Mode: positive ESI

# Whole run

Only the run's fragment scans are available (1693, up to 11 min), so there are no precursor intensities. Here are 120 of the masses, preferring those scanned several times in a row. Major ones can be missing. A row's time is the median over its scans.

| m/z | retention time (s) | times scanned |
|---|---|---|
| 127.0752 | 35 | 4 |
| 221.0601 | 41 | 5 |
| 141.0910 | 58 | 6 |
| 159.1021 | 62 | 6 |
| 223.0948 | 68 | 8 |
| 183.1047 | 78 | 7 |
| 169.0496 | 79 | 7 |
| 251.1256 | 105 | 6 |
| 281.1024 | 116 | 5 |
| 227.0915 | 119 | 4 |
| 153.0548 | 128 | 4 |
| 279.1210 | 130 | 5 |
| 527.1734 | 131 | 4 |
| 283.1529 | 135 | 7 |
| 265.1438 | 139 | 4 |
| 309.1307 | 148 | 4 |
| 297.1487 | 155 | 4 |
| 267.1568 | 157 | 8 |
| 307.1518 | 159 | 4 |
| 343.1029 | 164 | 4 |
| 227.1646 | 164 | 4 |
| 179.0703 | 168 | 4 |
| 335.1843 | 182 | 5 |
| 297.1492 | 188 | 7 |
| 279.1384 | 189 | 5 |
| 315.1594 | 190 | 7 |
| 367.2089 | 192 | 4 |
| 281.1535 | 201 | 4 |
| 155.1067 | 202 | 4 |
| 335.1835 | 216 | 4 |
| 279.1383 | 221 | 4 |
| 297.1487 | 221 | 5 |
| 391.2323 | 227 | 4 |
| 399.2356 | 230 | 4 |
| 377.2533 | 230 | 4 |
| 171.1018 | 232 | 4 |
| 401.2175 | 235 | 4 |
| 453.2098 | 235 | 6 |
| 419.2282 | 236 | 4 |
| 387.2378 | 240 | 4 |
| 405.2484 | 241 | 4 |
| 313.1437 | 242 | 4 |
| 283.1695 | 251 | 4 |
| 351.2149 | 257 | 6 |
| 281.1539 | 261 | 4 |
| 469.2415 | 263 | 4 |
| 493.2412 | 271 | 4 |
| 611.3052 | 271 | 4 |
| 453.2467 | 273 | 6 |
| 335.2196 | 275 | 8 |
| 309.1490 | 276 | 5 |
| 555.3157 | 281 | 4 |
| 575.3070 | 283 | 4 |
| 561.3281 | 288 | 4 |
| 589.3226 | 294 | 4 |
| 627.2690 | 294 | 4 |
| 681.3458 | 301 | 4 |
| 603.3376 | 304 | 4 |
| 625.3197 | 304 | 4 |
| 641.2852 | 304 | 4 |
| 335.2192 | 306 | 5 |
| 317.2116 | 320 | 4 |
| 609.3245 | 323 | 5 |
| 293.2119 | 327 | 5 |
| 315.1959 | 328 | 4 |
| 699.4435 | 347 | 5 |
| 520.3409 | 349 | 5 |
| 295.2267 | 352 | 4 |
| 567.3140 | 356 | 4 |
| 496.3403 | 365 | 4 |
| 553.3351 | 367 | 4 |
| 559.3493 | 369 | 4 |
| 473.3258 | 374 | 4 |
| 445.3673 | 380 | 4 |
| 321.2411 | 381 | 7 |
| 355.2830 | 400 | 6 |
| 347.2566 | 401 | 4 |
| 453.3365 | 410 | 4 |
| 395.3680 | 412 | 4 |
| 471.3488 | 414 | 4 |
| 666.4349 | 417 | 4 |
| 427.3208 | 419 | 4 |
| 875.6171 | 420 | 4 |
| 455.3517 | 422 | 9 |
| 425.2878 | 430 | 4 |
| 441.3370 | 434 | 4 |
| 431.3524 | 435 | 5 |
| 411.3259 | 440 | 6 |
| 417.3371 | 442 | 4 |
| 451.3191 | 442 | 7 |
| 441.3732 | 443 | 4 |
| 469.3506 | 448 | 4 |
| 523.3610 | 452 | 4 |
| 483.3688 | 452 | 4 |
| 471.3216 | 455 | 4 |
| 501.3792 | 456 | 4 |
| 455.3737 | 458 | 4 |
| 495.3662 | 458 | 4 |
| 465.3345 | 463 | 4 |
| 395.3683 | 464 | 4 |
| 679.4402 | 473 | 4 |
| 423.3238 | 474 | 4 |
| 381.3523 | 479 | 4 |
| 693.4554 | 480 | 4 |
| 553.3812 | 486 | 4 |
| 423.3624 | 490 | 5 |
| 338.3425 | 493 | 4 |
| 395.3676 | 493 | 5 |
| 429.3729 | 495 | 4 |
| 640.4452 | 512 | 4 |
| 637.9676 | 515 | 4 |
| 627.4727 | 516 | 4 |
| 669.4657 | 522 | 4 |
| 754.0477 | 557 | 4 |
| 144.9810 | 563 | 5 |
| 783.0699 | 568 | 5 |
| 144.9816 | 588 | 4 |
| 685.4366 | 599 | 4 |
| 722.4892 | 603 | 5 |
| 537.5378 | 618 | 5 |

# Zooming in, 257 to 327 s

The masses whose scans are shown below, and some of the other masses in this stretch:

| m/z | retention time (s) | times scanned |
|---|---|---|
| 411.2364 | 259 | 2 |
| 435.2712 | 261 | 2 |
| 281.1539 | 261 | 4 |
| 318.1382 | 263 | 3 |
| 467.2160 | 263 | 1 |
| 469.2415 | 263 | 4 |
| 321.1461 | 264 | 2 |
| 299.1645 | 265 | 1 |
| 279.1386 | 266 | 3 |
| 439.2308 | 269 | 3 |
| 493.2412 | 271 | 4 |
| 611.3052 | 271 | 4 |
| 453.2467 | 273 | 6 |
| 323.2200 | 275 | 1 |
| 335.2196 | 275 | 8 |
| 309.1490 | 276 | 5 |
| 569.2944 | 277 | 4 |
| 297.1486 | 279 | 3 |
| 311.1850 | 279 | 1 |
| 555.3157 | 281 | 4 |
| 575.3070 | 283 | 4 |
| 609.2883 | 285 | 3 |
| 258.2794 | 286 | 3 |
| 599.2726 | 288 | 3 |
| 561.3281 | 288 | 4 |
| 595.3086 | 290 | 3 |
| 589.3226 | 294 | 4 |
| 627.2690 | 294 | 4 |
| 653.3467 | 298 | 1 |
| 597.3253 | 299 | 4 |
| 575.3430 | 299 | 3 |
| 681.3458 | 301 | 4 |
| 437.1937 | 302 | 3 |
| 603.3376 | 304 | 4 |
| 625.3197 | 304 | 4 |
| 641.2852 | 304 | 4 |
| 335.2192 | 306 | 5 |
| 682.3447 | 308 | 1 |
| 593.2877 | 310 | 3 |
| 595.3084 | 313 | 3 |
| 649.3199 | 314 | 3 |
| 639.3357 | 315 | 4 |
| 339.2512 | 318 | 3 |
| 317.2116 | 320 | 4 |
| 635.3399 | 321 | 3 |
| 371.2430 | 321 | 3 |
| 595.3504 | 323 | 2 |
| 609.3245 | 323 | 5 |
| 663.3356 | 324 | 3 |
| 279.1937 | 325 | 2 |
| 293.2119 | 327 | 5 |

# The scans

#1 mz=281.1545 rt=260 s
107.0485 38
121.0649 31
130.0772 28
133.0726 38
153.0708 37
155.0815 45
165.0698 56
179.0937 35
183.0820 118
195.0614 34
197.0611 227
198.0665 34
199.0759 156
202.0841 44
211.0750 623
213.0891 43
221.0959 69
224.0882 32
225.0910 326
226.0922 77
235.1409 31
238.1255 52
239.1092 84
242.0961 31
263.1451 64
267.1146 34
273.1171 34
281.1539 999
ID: C19H21O2+; most likely C19H20O2 as [M+H]+. No structure assigned. A better scan would help confirm this. Estimated probability 0.86.
Ranked candidates:
  Oc1ccc2cc1Oc1ccc(cc1)CCCC=CCC2 as [M+H]+: 37%
  Acerogenin B, Oc1ccc2cc1Oc1ccc(cc1)CCCCC(O)CC2 as [M+H-H2O]+: 3%
  not listed: 60%
Fragment ions:
  107.0485 = C7H7O+ loss of C12H14O
  121.0649 = C8H9O+ loss of C11H12O
  165.0698 = C13H9+ loss of C6H12O2
  199.0759 = C13H11O2+ loss of C6H10
  211.0750 = C14H11O2+ loss of C5H10
  221.0959 = C16H13O+ loss of C3H8O
  225.0910 = C15H13O2+ loss of C4H8
  281.1539 = precursor

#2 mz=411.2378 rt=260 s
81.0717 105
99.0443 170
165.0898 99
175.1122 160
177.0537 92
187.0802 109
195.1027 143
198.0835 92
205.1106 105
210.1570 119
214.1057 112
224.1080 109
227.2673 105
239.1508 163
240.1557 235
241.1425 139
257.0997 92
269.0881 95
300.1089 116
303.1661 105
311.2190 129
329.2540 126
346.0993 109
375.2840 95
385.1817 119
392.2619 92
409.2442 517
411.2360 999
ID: Ion formula probably C22H35O7+. A better scan would help confirm this.

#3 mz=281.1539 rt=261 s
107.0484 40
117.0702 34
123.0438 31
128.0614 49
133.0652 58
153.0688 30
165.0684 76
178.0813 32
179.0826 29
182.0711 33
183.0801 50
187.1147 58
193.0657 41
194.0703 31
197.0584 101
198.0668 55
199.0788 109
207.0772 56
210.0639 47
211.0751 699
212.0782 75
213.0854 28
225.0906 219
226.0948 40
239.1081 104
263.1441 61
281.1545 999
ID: C19H21O2+; most likely C19H20O2 as [M+H]+. No structure assigned. Estimated probability 0.76.
Fragment ions:
  107.0484 = C7H7O+ loss of C12H14O
  117.0702 = C9H9+ loss of C10H12O2
  123.0438 = C7H7O2+ loss of C12H14
  133.0652 = C9H9O+ loss of C10H12O
  153.0688 = C12H9+ loss of C7H12O2
  183.0801 = C13H11O+ loss of C6H10O
  197.0584 = C13H9O2+ loss of C6H12
  211.0751 = C14H11O2+ loss of C5H10
  225.0906 = C15H13O2+ loss of C4H8
  281.1545 = precursor

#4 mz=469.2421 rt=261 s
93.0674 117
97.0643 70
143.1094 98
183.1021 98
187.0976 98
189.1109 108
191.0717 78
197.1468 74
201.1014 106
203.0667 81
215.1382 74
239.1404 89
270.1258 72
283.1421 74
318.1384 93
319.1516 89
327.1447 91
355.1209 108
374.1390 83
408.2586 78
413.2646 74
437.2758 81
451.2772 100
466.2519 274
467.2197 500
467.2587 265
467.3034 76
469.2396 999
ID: Ion formula probably C23H34N4NaO5+. Another ion of the same compound would help confirm this.

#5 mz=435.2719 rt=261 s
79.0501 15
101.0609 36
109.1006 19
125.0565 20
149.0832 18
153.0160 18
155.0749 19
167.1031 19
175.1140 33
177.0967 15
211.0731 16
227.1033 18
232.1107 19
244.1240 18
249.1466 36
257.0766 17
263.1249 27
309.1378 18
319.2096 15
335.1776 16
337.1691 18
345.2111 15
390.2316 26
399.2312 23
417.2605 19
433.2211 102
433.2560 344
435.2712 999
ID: Ion formula probably C23H40NaO6+.

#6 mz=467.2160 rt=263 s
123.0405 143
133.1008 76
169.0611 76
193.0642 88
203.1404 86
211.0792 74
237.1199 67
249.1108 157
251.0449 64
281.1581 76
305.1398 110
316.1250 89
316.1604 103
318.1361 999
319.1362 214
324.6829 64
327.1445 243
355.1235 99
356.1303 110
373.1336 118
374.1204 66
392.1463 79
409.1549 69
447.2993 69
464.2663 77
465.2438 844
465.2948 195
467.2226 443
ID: Low-mass fragments fit 133.1008 C10H13+.

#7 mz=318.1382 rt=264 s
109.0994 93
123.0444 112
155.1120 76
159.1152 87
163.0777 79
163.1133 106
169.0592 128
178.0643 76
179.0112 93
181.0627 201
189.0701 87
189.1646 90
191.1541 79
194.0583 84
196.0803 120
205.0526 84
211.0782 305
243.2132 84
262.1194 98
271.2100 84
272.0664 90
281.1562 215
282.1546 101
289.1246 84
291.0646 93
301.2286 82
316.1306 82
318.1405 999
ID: Low-mass fragments fit 123.0444 C7H7O2+.

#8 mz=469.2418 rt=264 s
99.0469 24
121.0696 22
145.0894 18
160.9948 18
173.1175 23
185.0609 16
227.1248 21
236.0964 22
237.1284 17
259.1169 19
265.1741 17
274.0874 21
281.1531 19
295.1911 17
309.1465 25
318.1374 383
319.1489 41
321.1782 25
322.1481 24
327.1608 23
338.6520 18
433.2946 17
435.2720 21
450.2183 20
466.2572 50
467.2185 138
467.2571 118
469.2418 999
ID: Ion formula probably C23H34N4NaO5+. Another ion of the same compound would help confirm this.

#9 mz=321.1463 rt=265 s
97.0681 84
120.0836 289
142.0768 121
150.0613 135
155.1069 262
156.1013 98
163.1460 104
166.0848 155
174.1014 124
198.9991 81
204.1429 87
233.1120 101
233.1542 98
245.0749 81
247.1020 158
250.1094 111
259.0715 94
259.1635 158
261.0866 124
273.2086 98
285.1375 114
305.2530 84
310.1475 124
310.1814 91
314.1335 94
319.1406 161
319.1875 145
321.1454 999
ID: Ion formula C19H22NaO3+; adduct and structure open. Another ion of the same compound would help confirm this.

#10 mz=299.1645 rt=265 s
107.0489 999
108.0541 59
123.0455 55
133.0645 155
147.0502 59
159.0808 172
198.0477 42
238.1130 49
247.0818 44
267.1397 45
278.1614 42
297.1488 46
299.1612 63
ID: C19H23O3+; most likely C19H22O3 as [M+H]+. No structure assigned. Estimated probability 0.80.
Ranked candidates for C19H22O3 [M+H]+:
  1,7-bis(4-hydroxyphenyl)heptan-3-one, O=C(CCCCc1ccc(O)cc1)CCc1ccc(O)cc1: 14%
  not listed: 86%
Fragment ions:
  107.0489 = C7H7O+ loss of C12H16O2
  133.0645 = C9H9O+ loss of C10H14O2
  159.0808 = C11H11O+ loss of C8H12O2
  299.1612 = precursor

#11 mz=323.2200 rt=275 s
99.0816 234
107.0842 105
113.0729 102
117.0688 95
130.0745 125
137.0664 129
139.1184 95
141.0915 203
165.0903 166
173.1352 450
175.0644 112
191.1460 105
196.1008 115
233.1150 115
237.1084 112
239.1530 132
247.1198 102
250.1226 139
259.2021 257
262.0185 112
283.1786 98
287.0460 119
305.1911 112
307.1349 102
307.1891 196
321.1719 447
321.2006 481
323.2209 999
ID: Ion formula probably C19H31O4+. A better scan would help confirm this. Some main peaks are unassigned, so the spectrum may be mixed.

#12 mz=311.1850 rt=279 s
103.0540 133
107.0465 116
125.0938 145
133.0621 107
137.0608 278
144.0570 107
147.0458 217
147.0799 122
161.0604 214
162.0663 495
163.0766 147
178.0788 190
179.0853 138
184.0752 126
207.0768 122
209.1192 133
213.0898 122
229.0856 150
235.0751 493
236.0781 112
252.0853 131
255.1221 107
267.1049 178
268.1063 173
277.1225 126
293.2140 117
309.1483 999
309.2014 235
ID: Losses from the precursor: C4H8 to 255.1221. Low-mass fragments fit 103.0540 C8H7+.

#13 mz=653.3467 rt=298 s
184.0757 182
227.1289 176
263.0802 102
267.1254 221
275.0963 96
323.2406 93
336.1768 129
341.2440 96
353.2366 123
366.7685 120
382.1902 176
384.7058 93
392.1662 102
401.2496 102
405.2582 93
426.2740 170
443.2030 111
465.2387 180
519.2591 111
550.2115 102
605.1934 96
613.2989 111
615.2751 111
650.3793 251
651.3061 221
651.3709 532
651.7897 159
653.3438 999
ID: No annotation.

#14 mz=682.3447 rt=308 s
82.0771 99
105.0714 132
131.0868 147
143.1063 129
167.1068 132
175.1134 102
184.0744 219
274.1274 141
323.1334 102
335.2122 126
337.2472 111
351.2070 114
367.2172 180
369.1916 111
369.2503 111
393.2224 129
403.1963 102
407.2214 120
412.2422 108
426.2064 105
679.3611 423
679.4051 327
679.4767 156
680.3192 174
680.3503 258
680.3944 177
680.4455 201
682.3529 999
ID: Low-mass fragments fit 167.1068 C10H15O2+, 143.1063 C8H15O2+.

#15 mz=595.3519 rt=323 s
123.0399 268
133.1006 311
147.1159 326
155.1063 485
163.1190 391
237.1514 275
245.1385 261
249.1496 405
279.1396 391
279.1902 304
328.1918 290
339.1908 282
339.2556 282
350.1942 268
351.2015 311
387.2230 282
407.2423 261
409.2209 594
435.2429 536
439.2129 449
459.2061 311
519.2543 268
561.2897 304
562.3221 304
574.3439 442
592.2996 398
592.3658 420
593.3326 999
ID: Low-mass fragments fit 155.1063 C9H15O2+, 147.1159 C11H15+, 133.1006 C10H13+.

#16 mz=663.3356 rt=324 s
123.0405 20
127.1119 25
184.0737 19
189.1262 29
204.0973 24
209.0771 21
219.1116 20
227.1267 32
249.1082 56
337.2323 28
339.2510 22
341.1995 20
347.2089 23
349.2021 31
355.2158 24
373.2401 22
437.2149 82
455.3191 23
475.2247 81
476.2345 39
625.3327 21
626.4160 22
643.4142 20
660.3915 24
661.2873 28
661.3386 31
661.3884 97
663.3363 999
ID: Ion formula probably C33H52NaO12+. A better scan would help confirm this.

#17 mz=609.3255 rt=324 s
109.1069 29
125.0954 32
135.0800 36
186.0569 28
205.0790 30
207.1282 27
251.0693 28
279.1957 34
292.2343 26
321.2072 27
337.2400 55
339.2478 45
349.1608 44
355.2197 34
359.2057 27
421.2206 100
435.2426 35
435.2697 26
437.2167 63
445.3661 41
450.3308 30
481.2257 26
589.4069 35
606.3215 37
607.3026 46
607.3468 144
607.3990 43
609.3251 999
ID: Ion formula probably C30H50NaO11+. Another ion of the same compound would help confirm this.

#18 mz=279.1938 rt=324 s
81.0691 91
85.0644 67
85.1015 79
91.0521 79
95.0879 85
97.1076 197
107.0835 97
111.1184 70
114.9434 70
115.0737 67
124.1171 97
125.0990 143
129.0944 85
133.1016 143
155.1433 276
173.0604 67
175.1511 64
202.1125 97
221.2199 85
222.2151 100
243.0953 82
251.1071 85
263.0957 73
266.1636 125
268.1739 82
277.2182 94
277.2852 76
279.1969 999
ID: Low-mass fragments fit 155.1433 C10H19O+, 85.1015 C6H13+, 85.0644 C5H9O+, 81.0691 C6H9+.

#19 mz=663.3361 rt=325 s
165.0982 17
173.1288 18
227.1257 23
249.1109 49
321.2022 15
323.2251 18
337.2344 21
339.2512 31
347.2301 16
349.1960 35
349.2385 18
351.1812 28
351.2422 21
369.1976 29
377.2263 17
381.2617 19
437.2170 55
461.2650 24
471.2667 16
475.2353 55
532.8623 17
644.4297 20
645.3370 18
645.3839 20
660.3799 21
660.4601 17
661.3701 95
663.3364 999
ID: Ion formula probably C33H52NaO12+. A better scan would help confirm this.

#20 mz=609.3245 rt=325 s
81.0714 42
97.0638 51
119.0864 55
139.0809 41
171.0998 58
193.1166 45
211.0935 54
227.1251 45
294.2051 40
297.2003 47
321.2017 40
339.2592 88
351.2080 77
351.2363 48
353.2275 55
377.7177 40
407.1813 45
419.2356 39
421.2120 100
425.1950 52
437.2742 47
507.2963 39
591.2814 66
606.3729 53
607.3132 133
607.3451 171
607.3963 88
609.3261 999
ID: Ion formula probably C30H50NaO11+. Another ion of the same compound would help confirm this.

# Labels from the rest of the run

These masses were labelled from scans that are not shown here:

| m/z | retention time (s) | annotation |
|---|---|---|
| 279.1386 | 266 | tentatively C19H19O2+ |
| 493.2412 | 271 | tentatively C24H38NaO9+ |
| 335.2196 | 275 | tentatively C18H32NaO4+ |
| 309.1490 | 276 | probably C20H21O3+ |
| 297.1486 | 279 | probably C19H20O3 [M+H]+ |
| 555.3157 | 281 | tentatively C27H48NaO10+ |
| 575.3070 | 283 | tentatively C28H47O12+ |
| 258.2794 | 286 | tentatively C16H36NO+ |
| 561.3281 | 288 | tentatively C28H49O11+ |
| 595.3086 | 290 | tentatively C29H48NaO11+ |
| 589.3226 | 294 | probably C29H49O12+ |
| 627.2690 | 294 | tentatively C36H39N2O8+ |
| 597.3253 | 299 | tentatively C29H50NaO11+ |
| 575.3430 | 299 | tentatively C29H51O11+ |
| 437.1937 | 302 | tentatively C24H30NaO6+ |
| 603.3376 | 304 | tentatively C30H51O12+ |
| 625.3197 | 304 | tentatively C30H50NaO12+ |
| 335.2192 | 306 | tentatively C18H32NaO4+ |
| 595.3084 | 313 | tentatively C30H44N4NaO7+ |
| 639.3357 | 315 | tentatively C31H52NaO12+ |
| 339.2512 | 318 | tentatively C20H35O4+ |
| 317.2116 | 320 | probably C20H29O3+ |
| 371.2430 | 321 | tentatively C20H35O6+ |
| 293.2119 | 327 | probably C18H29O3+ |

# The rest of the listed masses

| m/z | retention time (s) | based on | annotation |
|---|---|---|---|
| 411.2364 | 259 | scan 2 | tentatively C22H35O7+ |
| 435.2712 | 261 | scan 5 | tentatively C23H40NaO6+ |
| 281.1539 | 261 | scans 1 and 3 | probably C19H20O2 [M+H]+ |
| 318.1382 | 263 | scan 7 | unknown |
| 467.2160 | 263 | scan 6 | unknown |
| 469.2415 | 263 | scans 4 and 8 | tentatively C23H34N4NaO5+ |
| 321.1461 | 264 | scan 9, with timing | probably [M+Na]+ of the molecule that gives 299.1645 (C19H22O3) |
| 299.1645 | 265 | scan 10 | probably C19H22O3 [M+H]+ |
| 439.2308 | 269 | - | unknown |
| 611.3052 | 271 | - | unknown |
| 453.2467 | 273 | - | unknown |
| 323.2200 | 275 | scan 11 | tentatively C19H31O4+ (the spectrum may be mixed) |
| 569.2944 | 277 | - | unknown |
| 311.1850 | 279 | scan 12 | unknown |
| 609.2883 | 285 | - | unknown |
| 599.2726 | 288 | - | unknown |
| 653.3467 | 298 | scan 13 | unknown |
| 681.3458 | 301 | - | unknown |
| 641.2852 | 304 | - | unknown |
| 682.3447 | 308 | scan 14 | unknown |
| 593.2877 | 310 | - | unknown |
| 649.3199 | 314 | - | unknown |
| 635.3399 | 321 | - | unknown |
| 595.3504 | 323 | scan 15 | unknown |
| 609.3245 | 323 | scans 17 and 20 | tentatively C30H50NaO11+ |
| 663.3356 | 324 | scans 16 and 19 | tentatively C33H52NaO12+ |
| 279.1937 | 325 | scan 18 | unknown |

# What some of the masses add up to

- At 265 s, 2 masses probably come from one molecule, C19H22O3: 299.1645 [M+H]+ and 321.1461 [M+Na]+.